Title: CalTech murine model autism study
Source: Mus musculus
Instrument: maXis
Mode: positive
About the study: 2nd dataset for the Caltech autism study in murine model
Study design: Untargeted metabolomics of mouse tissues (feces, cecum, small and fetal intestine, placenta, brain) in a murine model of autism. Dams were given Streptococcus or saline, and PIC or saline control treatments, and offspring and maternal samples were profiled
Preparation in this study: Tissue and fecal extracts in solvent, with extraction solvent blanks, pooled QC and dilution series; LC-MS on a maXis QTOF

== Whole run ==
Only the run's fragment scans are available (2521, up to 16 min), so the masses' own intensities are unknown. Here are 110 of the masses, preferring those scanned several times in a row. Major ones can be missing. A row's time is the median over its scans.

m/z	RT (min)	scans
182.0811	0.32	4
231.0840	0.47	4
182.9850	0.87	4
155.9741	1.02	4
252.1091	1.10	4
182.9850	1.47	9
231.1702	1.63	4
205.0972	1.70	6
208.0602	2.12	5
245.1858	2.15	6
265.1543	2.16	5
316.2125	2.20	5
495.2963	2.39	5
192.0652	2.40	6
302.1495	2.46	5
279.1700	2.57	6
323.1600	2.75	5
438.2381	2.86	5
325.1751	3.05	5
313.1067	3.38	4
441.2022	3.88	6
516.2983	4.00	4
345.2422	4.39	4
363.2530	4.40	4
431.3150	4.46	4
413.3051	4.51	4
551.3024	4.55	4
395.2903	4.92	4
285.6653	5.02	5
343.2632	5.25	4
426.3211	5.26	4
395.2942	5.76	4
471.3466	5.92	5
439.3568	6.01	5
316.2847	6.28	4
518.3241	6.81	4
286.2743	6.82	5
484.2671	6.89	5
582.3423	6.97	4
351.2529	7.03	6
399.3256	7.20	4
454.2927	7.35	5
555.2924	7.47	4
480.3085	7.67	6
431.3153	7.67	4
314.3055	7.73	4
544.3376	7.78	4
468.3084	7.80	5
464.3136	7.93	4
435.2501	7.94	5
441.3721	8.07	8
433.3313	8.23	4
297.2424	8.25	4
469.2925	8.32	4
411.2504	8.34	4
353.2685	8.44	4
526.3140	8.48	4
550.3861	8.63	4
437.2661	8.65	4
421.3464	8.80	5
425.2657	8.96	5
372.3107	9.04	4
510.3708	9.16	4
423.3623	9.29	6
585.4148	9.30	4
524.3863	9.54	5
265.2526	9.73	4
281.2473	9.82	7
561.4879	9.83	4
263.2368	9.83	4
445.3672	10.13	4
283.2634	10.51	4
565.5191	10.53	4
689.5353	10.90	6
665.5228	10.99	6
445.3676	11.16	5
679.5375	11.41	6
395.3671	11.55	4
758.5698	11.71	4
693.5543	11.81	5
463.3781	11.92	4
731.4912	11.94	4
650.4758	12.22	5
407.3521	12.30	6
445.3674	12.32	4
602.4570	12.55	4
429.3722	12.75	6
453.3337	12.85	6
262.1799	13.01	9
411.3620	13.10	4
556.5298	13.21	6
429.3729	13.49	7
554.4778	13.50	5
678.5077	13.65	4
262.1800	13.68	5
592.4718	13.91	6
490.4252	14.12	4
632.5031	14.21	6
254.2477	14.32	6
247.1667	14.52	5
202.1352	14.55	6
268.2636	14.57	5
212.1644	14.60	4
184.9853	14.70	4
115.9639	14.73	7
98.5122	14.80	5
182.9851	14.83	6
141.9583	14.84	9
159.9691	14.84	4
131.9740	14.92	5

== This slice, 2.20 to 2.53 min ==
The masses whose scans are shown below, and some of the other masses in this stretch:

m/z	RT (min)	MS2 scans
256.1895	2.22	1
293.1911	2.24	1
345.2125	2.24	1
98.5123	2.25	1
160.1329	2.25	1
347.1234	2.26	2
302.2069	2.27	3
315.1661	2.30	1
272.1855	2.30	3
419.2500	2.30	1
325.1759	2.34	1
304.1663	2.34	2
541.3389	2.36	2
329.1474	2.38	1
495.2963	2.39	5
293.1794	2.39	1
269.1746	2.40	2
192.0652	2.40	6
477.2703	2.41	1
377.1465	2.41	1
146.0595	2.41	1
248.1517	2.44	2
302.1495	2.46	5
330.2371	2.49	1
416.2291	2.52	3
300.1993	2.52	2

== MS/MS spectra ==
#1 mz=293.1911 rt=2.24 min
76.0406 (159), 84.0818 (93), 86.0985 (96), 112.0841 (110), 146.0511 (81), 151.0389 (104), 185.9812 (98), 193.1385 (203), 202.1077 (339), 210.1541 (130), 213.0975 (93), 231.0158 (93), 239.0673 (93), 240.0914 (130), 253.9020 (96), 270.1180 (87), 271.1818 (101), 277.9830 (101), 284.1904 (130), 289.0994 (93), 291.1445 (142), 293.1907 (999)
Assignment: Not annotated.

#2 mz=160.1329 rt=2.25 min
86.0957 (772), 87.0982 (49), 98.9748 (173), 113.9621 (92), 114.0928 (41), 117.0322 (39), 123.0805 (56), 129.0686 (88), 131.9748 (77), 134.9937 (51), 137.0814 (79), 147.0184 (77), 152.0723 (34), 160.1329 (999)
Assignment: Composition C8H18NO2+; not identified further. This scan alone may not settle the call.
Peak formulas, by exact mass: 86.0957 C5H12N+ (loss of C3H6O2); 160.1329 precursor

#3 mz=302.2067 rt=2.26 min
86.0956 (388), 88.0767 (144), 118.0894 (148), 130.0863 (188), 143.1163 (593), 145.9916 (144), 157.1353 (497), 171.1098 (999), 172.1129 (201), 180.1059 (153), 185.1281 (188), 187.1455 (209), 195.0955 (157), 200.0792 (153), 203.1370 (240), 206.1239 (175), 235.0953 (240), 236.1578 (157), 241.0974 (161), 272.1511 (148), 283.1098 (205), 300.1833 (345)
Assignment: Composition C14H28N3O4+; not identified further. This scan alone may not settle the call. Some main peaks are unassigned, so the spectrum may be mixed.

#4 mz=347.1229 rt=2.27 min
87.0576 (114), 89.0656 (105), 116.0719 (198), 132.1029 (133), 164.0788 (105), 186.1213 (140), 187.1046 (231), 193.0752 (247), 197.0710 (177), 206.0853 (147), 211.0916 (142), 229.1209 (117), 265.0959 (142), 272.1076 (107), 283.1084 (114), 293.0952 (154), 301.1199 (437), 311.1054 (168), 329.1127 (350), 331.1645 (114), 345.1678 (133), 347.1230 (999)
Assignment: Ion formula probably C17H19N2O6+. This scan alone may not settle the call.

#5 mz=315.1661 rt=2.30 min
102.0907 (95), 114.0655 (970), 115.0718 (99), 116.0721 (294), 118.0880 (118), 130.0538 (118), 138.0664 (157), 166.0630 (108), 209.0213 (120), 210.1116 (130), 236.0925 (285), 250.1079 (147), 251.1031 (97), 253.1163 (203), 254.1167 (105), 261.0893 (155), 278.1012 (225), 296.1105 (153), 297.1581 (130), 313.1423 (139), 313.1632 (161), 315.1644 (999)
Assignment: Low-mass fragments fit 114.0655 C4H8N3O+.

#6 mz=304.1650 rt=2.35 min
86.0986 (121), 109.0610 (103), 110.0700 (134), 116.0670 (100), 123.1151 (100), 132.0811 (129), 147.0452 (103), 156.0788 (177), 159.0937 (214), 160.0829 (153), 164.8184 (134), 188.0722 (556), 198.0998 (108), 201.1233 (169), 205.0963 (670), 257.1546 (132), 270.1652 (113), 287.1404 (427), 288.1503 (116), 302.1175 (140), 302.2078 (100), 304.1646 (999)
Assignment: [M+H]+ of C16H21N3O3; probably Val-trp, CC(C)C(N)C(=O)NC(Cc1c[nH]c2ccccc12)C(=O)O or a near isomer.

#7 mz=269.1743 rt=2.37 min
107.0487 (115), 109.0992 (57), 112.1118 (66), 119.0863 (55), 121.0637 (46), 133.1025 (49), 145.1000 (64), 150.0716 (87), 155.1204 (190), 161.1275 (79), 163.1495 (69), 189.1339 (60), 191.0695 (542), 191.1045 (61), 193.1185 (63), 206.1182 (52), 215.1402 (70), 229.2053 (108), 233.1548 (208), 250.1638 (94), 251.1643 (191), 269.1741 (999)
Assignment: Composition C15H25O4+; not identified further. This scan alone may not settle the call.

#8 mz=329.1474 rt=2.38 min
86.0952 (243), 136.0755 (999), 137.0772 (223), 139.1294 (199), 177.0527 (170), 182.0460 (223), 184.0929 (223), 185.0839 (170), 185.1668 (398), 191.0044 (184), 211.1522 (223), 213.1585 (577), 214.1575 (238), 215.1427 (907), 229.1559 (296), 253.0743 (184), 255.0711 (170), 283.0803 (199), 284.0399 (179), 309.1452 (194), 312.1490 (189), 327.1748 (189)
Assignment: Low-mass fragments fit 136.0755 C8H10NO+. Possible markers: 136.0755 (tyrosine immonium).

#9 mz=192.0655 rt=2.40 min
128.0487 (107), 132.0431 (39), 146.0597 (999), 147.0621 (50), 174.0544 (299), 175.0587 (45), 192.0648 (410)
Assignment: Composition C10H10NO3+; not identified further. Class: Indoles and derivatives.
Peak formulas, by exact mass: 128.0487 C9H6N+ (loss of CH2O2 + H2O); 146.0597 C9H8NO+ (loss of CH2O2); 174.0544 C10H8NO2+ (loss of H2O); 192.0648 precursor

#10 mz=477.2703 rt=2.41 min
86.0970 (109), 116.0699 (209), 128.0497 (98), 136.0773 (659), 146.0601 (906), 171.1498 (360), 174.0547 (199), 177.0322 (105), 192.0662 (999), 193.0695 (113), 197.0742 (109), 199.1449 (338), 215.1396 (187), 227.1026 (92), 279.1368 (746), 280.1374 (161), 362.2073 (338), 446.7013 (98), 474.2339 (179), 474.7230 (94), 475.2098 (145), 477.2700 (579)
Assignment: Ion formula probably C24H37N4O6+.

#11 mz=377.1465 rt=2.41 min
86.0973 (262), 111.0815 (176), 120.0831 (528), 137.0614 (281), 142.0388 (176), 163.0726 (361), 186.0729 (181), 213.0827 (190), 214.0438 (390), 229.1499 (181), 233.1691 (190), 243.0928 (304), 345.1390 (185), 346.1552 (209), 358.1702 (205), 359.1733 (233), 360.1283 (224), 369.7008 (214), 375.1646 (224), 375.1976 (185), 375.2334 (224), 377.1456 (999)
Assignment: Ion formula probably C20H22N2NaO4+. This scan alone may not settle the call. Some main peaks are unassigned, so the spectrum may be mixed.

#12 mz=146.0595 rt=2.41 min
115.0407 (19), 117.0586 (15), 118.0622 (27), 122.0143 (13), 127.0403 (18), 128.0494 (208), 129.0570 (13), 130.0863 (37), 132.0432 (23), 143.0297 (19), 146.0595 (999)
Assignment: Composition C9H8NO+; not identified further. This scan alone may not settle the call.
Peak formulas, by exact mass: 128.0494 C9H6N+ (loss of H2O); 132.0432 C8H6NO+ (loss of CH2); 146.0595 precursor

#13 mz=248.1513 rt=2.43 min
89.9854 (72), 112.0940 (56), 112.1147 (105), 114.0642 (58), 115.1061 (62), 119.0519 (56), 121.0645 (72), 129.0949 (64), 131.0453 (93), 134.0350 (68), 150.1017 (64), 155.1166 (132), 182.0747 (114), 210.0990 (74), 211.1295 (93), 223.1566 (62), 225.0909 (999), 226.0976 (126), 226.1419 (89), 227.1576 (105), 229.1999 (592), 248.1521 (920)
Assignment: Low-mass fragments fit 150.1017 C8H12N3+.

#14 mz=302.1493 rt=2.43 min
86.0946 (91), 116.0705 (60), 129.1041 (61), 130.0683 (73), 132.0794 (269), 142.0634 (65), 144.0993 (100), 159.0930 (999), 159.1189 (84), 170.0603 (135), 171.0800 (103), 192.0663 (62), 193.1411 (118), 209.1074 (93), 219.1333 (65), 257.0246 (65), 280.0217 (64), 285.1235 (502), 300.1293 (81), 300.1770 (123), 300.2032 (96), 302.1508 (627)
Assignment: Composition C16H20N3O3+; not identified further.

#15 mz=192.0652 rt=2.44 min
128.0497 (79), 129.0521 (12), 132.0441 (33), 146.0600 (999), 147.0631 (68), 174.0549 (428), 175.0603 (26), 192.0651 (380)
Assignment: Composition C10H10NO3+; not identified further. Class: Indoles and derivatives.
Peak formulas, by exact mass: 128.0497 C9H6N+ (loss of CH2O2 + H2O); 146.0600 C9H8NO+ (loss of CH2O2); 174.0549 C10H8NO2+ (loss of H2O); 192.0651 precursor

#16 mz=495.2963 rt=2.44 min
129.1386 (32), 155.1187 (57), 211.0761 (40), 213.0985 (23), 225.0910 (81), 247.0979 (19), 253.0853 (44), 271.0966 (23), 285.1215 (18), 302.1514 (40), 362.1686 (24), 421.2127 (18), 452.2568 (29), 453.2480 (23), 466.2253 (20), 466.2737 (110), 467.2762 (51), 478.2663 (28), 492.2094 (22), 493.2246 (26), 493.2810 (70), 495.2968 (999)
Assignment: Composition C28H39N4O4+; not identified further. This scan alone may not settle the call.

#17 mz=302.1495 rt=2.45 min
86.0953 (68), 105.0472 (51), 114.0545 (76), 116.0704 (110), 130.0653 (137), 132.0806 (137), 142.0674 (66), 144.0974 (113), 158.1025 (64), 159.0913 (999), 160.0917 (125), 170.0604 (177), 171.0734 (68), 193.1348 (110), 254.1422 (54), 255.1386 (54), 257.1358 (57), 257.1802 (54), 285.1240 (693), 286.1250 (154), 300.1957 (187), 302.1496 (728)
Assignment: [M+H]+ of C16H19N3O3; probably trp-pro, NC(Cc1c[nH]c2ccccc12)C(=O)N1CCCC1C(=O)O or a near isomer. Class: Carboxylic acids and derivatives.
Candidates for C16H19N3O3 [M+H]+, with the chance of each: 0.43 trp-pro, NC(Cc1c[nH]c2ccccc12)C(=O)N1CCCC1C(=O)O; 0.57 not listed
Peak formulas, by exact mass: 86.0953 C5H12N+; 114.0545 C5H8NO2+; 116.0704 C5H10NO2+; 130.0653 C9H8N+; 132.0806 C9H10N+; 159.0913 C10H11N2+; 170.0604 C11H8NO+; 285.1240 C16H17N2O3+ (loss of NH3); 302.1496 precursor

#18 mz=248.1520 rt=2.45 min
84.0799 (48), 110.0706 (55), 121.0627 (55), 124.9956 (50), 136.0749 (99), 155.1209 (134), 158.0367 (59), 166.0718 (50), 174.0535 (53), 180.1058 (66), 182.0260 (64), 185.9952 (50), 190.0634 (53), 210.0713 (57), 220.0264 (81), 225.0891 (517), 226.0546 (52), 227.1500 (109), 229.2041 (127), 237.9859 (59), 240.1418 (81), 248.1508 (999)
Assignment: Low-mass fragments fit 166.0718 C6H8N5O+.

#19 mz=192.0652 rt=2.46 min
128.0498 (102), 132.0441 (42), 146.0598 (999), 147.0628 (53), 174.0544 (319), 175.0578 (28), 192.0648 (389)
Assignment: Composition C10H10NO3+; not identified further. Class: Indoles and derivatives.
Peak formulas, by exact mass: 128.0498 C9H6N+ (loss of CH2O2 + H2O); 132.0441 C8H6NO+ (loss of C2H4O2); 146.0598 C9H8NO+ (loss of CH2O2); 174.0544 C10H8NO2+ (loss of H2O); 192.0648 precursor

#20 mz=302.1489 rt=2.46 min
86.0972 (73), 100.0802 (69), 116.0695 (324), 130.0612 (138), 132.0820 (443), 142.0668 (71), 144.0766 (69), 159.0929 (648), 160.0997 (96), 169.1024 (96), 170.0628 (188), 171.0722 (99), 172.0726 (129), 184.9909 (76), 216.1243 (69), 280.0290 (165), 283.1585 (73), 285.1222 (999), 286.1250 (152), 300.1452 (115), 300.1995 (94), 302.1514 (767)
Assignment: Losses from the precursor: NH3 to 285.1222. Low-mass fragments fit 144.0766 C5H10N3O2+.

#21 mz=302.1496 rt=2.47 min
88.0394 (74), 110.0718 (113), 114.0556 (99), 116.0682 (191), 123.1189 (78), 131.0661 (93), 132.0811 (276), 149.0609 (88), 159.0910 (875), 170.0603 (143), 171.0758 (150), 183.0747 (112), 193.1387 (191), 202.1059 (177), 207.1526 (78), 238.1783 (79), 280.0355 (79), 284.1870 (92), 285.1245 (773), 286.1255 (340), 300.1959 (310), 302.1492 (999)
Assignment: Tentatively trp-pro, NC(Cc1c[nH]c2ccccc12)C(=O)N1CCCC1C(=O)O or a related isomer (C16H19N3O3, [M+H]+).

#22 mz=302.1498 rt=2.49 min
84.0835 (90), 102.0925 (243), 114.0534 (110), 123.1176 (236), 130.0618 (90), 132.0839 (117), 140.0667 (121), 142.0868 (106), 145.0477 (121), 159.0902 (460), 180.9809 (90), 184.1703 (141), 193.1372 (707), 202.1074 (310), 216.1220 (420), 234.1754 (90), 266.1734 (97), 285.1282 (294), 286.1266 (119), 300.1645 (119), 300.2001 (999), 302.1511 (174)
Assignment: Ion formula probably C16H20N3O3+. This scan alone may not settle the call. Some main peaks are unassigned, so the spectrum may be mixed.

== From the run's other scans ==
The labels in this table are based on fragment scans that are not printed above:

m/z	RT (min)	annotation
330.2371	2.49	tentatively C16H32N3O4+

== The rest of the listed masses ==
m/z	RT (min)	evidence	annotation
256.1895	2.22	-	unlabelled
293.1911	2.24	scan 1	unlabelled
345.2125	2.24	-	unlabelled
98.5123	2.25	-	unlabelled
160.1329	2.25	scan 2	probably C8H18NO2+
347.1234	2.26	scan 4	tentatively C17H19N2O6+
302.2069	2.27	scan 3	probably C14H28N3O4+ (the spectrum may be mixed)
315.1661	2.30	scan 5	unlabelled
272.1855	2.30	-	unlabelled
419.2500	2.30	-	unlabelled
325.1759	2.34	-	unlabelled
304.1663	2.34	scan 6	likely Val-trp or an isomer, C16H21N3O3 [M+H]+
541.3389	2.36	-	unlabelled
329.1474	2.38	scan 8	unlabelled
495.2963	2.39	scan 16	probably C28H39N4O4+
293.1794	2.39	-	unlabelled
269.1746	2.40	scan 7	probably C15H25O4+
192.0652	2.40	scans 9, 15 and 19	C10H10NO3+
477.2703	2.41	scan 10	tentatively C24H37N4O6+
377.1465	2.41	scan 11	tentatively C20H22N2NaO4+ (the spectrum may be mixed)
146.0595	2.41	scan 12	probably C9H8NO+
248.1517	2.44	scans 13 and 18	unlabelled
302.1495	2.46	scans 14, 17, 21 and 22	likely trp-pro or an isomer, C16H19N3O3 [M+H]+
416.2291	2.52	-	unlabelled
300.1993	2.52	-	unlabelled